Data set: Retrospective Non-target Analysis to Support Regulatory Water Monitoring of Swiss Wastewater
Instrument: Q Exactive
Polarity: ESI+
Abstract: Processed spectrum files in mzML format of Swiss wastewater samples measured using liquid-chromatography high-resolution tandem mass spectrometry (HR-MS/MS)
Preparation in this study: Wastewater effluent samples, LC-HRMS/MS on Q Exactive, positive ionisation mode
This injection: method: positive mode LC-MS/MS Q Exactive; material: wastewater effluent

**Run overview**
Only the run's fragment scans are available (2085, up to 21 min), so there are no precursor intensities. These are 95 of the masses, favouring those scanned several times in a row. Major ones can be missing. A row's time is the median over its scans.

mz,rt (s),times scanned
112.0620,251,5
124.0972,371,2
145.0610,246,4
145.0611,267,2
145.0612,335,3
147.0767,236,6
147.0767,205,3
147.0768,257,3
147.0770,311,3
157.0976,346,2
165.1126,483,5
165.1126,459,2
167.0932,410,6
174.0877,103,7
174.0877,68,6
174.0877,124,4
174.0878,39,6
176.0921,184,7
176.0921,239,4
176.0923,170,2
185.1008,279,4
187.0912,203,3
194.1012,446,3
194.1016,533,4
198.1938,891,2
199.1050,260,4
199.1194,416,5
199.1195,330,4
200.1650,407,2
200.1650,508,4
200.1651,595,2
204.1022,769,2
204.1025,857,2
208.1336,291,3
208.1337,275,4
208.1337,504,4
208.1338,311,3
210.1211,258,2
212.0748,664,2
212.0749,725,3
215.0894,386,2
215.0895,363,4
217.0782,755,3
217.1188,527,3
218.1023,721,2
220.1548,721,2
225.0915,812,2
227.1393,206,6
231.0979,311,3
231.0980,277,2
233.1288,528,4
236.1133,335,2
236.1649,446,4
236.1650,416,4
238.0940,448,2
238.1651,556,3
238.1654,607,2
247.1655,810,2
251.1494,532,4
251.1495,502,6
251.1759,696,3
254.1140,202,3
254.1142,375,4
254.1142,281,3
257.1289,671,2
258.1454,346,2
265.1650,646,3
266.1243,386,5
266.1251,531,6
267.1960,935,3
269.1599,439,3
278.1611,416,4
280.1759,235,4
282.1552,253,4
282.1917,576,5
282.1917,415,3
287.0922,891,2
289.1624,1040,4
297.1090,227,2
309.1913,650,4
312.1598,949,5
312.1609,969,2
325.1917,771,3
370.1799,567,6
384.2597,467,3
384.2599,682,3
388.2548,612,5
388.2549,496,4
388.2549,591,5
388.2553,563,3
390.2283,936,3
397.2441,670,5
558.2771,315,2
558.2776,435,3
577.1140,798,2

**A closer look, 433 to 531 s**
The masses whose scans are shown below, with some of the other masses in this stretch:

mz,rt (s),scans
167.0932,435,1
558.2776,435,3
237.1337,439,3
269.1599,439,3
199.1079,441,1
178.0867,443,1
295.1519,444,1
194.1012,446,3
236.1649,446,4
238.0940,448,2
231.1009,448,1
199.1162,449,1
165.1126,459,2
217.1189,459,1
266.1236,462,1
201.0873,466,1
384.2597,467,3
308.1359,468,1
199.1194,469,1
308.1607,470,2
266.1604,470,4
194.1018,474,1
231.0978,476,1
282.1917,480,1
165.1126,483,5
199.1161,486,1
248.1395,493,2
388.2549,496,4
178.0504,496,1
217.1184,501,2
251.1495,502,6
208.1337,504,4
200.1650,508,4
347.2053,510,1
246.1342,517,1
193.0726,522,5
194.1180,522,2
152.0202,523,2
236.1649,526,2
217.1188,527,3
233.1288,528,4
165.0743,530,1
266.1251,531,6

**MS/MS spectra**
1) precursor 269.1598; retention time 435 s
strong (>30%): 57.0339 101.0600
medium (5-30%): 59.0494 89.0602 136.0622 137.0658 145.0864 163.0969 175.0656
Ion C11H25O7+, likely [M+H]+ of C11H24O7; structure open.
Ranked candidates for C11H24O7 [M+H]+:
21% 1,3-bis[2-(2-hydroxyethoxy)ethoxy]propan-2-ol, OCCOCCOCC(O)COCCOCCO
9% 2-[2-[2,3-bis(2-hydroxyethoxy)propoxy]ethoxy]ethanol, OCCOCCOCC(COCCO)OCCO
7% 2-[2-[1,3-bis(2-hydroxyethoxy)propan-2-yloxy]ethoxy]ethanol, OCCOCCOC(COCCO)COCCO
3% OCCOCCOCC(CO)OCCOCCO (in silico)
60% none of these
Fragment ions:
163.0969 C7H15O4+
145.0864 C7H13O3+
101.0600 C5H9O2+
89.0602 C4H9O2+
59.0494 C3H7O+
57.0339 C3H5O+

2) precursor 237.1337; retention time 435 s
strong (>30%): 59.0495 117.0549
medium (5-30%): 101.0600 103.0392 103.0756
Ion C10H21O6+, likely [M+H]+ of C10H20O6; structure open. Class: Carboxylic acids and derivatives.
Ranked candidates for C10H20O6 [M+H]+:
11% 2-methoxyethyl 2-[2-(2-methoxyethoxy)ethoxy]acetate, COCCOCCOCC(=O)OCCOC
7% methyl 2-[2-[2-(2-methoxyethoxy)ethoxy]ethoxy]acetate, COCCOCCOCCOCC(=O)OC
82% none of these
Fragment ions:
117.0549 C5H9O3+
103.0756 C5H11O2+
103.0392 C4H7O3+
101.0600 C5H9O2+
59.0495 C3H7O+

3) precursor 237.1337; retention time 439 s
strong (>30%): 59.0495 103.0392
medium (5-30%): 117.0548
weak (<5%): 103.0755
Ion C10H21O6+, likely [M+H]+ of C10H20O6; structure open.
Ranked candidates for C10H20O6 [M+H]+:
24% methyl 2-[2-[2-(2-methoxyethoxy)ethoxy]ethoxy]acetate, COCCOCCOCCOCC(=O)OC
11% 2-methoxyethyl 2-[2-(2-methoxyethoxy)ethoxy]acetate, COCCOCCOCC(=O)OCCOC
65% none of these
Fragment ions:
117.0548 C5H9O3+
103.0755 C5H11O2+
103.0392 C4H7O3+
59.0495 C3H7O+

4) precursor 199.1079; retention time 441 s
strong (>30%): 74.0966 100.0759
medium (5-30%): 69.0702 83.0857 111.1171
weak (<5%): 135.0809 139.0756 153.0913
Ion formula probably C9H15N2O3+. The call may need more than this one scan.
Fragment ions:
139.0756 C8H11O2+ (loss of CH4N2O)
111.1171 C8H15+ (loss of CN2O3)
100.0759 C5H10NO+ (loss of C4H5NO2)
83.0857 C6H11+
74.0966 C4H12N+
69.0702 C5H9+

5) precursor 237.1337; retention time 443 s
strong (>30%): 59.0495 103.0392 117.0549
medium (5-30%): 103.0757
Ion C10H21O6+, likely [M+H]+ of C10H20O6; structure open. Class: Carboxylic acids and derivatives.
Ranked candidates for C10H20O6 [M+H]+:
24% methyl 2-[2-[2-(2-methoxyethoxy)ethoxy]ethoxy]acetate, COCCOCCOCCOCC(=O)OC
11% 2-methoxyethyl 2-[2-(2-methoxyethoxy)ethoxy]acetate, COCCOCCOCC(=O)OCCOC
65% none of these
Fragment ions:
117.0549 C5H9O3+
103.0757 C5H11O2+
103.0392 C4H7O3+
59.0495 C3H7O+

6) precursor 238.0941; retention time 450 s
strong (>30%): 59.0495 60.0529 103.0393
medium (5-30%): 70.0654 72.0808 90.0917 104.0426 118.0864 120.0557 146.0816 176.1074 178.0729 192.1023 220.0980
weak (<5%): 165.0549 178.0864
Losses from the precursor: C2H4O2 to 178.0729. Low-mass fragments fit 146.0816 C6H12NO3+, 120.0557 C6H6N3+, 118.0864 C5H12NO2+, 103.0393 C4H7O3+, 90.0917 C4H12NO+, 72.0808 C4H10N+, 70.0654 C4H8N+, 59.0495 C3H7O+. Formula: undetermined. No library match.

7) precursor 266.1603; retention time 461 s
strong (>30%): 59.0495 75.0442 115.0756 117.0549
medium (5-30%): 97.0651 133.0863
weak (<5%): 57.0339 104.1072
Ion C11H24NO6+, likely [M+NH4]+ of C11H20O6; structure open.
Fragment ions:
133.0863 C6H13O3+
117.0549 C5H9O3+
115.0756 C6H11O2+
97.0651 C6H9O+
75.0442 C3H7O2+
59.0495 C3H7O+
57.0339 C3H5O+

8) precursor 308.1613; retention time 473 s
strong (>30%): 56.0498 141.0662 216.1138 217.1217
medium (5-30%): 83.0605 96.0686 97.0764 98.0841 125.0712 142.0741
Formula only (level 4): C15H21N3O4, [M+H]+.
Fragment ions:
217.1217 C12H15N3O+•
216.1138 C12H14N3O+ (loss of C3H8O3)
141.0662 C6H9N2O2+
125.0712 C6H9N2O+
97.0764 C5H9N2+
83.0605 C4H7N2+
56.0498 C3H6N+

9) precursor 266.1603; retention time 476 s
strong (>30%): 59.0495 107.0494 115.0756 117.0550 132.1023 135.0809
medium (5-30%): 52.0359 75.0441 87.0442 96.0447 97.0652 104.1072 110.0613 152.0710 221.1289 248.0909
Precursor ion composition C11H24NO6+; no structure assigned.
Fragment ions:
152.0710 C8H10NO2+
135.0809 C9H11O+
117.0550 C5H9O3+
115.0756 C6H11O2+
107.0494 C7H7O+
97.0652 C6H9O+
87.0442 C4H7O2+
75.0441 C3H7O2+
59.0495 C3H7O+

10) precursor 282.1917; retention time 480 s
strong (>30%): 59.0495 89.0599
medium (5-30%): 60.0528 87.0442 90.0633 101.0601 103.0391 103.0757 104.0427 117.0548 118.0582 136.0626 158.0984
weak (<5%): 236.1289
Ion formula probably C12H28NO6+.
Fragment ions:
117.0548 C5H9O3+
103.0757 C5H11O2+
103.0391 C4H7O3+
101.0601 C5H9O2+
89.0599 C4H9O2+
87.0442 C4H7O2+
59.0495 C3H7O+

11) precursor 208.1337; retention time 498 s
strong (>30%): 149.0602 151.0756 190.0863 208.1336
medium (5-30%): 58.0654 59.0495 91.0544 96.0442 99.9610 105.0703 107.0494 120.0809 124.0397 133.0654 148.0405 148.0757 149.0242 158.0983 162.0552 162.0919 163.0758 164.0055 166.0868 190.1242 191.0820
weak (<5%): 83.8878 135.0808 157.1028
Composition C12H18NO2+; not identified further.
Fragment ions:
208.1336 precursor
190.1242 C12H16NO+ (loss of H2O)
166.0868 C9H12NO2+ (loss of C3H6)
163.0758 C10H11O2+ (loss of C2H7N)
162.0919 C10H12NO+ (loss of C2H6O)
151.0756 C9H11O2+ (loss of C3H7N)
149.0602 C9H9O2+ (loss of C3H9N)
148.0757 C9H10NO+ (loss of C3H8O)
135.0808 C9H11O+ (loss of C3H7NO)
133.0654 C9H9O+ (loss of C3H9NO)
124.0397 C6H6NO2+ (loss of C6H12)
120.0809 C8H10N+ (loss of C4H8O2)
107.0494 C7H7O+
105.0703 C8H9+
96.0442 C5H6NO+
91.0544 C7H7+
59.0495 C3H7O+
58.0654 C3H8N+

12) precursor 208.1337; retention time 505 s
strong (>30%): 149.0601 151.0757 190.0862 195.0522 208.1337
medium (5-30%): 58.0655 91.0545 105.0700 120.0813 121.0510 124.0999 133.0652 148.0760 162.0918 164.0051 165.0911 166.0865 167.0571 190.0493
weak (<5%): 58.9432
Composition C12H18NO2+; not identified further.
Fragment ions:
208.1337 precursor
166.0865 C9H12NO2+ (loss of C3H6)
165.0911 C10H13O2+ (loss of C2H5N)
162.0918 C10H12NO+ (loss of C2H6O)
151.0757 C9H11O2+ (loss of C3H7N)
149.0601 C9H9O2+ (loss of C3H9N)
148.0760 C9H10NO+ (loss of C3H8O)
133.0652 C9H9O+ (loss of C3H9NO)
120.0813 C8H10N+ (loss of C4H8O2)
105.0700 C8H9+
91.0545 C7H7+
58.0655 C3H8N+

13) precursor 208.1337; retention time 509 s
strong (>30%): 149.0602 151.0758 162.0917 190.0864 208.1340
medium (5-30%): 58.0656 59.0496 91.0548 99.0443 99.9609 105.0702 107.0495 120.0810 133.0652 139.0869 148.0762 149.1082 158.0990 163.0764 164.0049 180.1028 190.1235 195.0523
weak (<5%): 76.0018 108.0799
Composition C12H18NO2+; not identified further.
Fragment ions:
208.1340 precursor
190.1235 C12H16NO+ (loss of H2O)
180.1028 C10H14NO2+ (loss of C2H4)
163.0764 C10H11O2+ (loss of C2H7N)
162.0917 C10H12NO+ (loss of C2H6O)
151.0758 C9H11O2+ (loss of C3H7N)
149.0602 C9H9O2+ (loss of C3H9N)
148.0762 C9H10NO+ (loss of C3H8O)
133.0652 C9H9O+ (loss of C3H9NO)
120.0810 C8H10N+ (loss of C4H8O2)
107.0495 C7H7O+
105.0702 C8H9+
99.0443 C5H7O2+
91.0548 C7H7+
59.0496 C3H7O+
58.0656 C3H8N+

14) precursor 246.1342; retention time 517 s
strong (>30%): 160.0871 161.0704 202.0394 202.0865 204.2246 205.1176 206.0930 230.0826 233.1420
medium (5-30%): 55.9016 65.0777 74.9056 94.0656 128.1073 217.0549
Low-mass fragments fit 160.0871 C9H10N3+, 128.1073 C7H14NO+, 94.0656 C6H8N+. Formula: undetermined. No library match.

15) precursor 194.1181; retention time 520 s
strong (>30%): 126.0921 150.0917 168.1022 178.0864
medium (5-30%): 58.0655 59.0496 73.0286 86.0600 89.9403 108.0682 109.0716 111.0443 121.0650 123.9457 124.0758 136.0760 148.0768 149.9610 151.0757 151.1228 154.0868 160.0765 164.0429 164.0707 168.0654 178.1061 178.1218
Composition C11H16NO2+; not identified further.
Fragment ions:
178.0864 C10H12NO2+ (loss of CH4)
168.1022 C9H14NO2+ (loss of C2H2)
164.0707 C9H10NO2+ (loss of C2H6)
160.0765 C10H10NO+
154.0868 C8H12NO2+ (loss of C3H4)
151.0757 C9H11O2+ (loss of C2H5N)
150.0917 C9H12NO+ (loss of C2H4O)
148.0768 C9H10NO+ (loss of C2H6O)
136.0760 C8H10NO+ (loss of C3H6O)
126.0921 C7H12NO+ (loss of C4H4O)
124.0758 C7H10NO+ (loss of C4H6O)
121.0650 C8H9O+ (loss of C3H7NO)
111.0443 C6H7O2+ (loss of C5H9N)
86.0600 C4H8NO+
73.0286 C3H5O2+
59.0496 C3H7O+
58.0655 C3H8N+

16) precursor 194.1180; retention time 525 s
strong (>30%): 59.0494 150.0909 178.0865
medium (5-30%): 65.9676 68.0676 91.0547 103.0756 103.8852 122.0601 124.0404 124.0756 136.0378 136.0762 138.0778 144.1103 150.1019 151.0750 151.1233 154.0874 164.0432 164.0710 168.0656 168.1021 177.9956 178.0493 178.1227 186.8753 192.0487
Ion C11H16NO2+, likely [M+H]+ of C11H15NO2; structure open.
Fragment ions:
178.0865 C10H12NO2+ (loss of CH4)
168.1021 C9H14NO2+ (loss of C2H2)
164.0710 C9H10NO2+ (loss of C2H6)
154.0874 C8H12NO2+ (loss of C3H4)
151.0750 C9H11O2+ (loss of C2H5N)
150.0909 C9H12NO+ (loss of C2H4O)
136.0762 C8H10NO+ (loss of C3H6O)
124.0756 C7H10NO+ (loss of C4H6O)
124.0404 C6H6NO2+ (loss of C5H10)
122.0601 C7H8NO+ (loss of C4H8O)
103.0756 C5H11O2+ (loss of C6H5N)
91.0547 C7H7+
59.0494 C3H7O+

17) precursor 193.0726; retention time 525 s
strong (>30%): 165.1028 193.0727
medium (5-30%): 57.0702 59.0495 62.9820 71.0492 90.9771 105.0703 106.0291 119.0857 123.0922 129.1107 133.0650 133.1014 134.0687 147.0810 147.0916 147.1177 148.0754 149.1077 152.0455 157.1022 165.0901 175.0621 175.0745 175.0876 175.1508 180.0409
Ion formula probably C8H9N4O2+. A better scan would help confirm this.

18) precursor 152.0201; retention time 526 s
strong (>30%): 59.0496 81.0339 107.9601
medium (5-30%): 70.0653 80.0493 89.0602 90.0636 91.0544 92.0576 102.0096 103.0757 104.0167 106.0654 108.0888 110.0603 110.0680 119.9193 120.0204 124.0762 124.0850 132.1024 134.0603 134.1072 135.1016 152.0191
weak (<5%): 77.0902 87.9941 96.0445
Ion formula probably C4H10NOS2+. A better scan would help confirm this.

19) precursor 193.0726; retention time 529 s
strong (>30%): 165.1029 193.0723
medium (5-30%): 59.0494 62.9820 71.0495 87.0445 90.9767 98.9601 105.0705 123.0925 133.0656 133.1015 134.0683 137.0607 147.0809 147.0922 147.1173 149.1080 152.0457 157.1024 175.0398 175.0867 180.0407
Ion formula probably C8H9N4O2+. A better scan would help confirm this.

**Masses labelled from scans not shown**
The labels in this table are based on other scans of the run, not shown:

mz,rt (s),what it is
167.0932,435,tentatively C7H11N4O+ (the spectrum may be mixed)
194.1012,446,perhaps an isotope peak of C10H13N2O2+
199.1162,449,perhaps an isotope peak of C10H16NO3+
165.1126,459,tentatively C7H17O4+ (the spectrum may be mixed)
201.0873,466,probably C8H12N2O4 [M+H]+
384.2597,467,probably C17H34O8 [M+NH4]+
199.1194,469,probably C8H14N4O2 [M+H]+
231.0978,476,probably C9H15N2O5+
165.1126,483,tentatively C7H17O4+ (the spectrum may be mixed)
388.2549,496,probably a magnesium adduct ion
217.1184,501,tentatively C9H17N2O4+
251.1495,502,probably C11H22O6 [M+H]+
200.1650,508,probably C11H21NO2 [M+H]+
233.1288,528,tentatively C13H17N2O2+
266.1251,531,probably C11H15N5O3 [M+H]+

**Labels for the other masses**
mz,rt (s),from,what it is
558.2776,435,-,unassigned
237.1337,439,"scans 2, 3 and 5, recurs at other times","probably C10H20O6 [M+H]+ (perhaps background, or a peak's tail)"
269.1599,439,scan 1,probably C11H24O7 [M+H]+
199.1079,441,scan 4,tentatively C9H15N2O3+
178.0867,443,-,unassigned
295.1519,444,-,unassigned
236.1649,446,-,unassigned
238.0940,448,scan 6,unassigned
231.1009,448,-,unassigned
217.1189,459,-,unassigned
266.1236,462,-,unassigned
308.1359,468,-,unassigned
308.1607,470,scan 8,probably C15H21N3O4 [M+H]+
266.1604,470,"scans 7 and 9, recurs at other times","probably C11H20O6 [M+NH4]+ (perhaps background, or a peak's tail)"
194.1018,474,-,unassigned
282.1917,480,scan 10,tentatively C12H28NO6+
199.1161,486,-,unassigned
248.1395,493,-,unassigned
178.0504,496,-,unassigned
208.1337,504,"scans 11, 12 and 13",C12H18NO2+
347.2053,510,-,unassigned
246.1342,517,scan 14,unassigned
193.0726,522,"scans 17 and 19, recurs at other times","tentatively C8H9N4O2+ (perhaps background, or a peak's tail)"
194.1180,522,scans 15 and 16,probably C11H15NO2 [M+H]+
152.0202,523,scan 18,tentatively C4H10NOS2+
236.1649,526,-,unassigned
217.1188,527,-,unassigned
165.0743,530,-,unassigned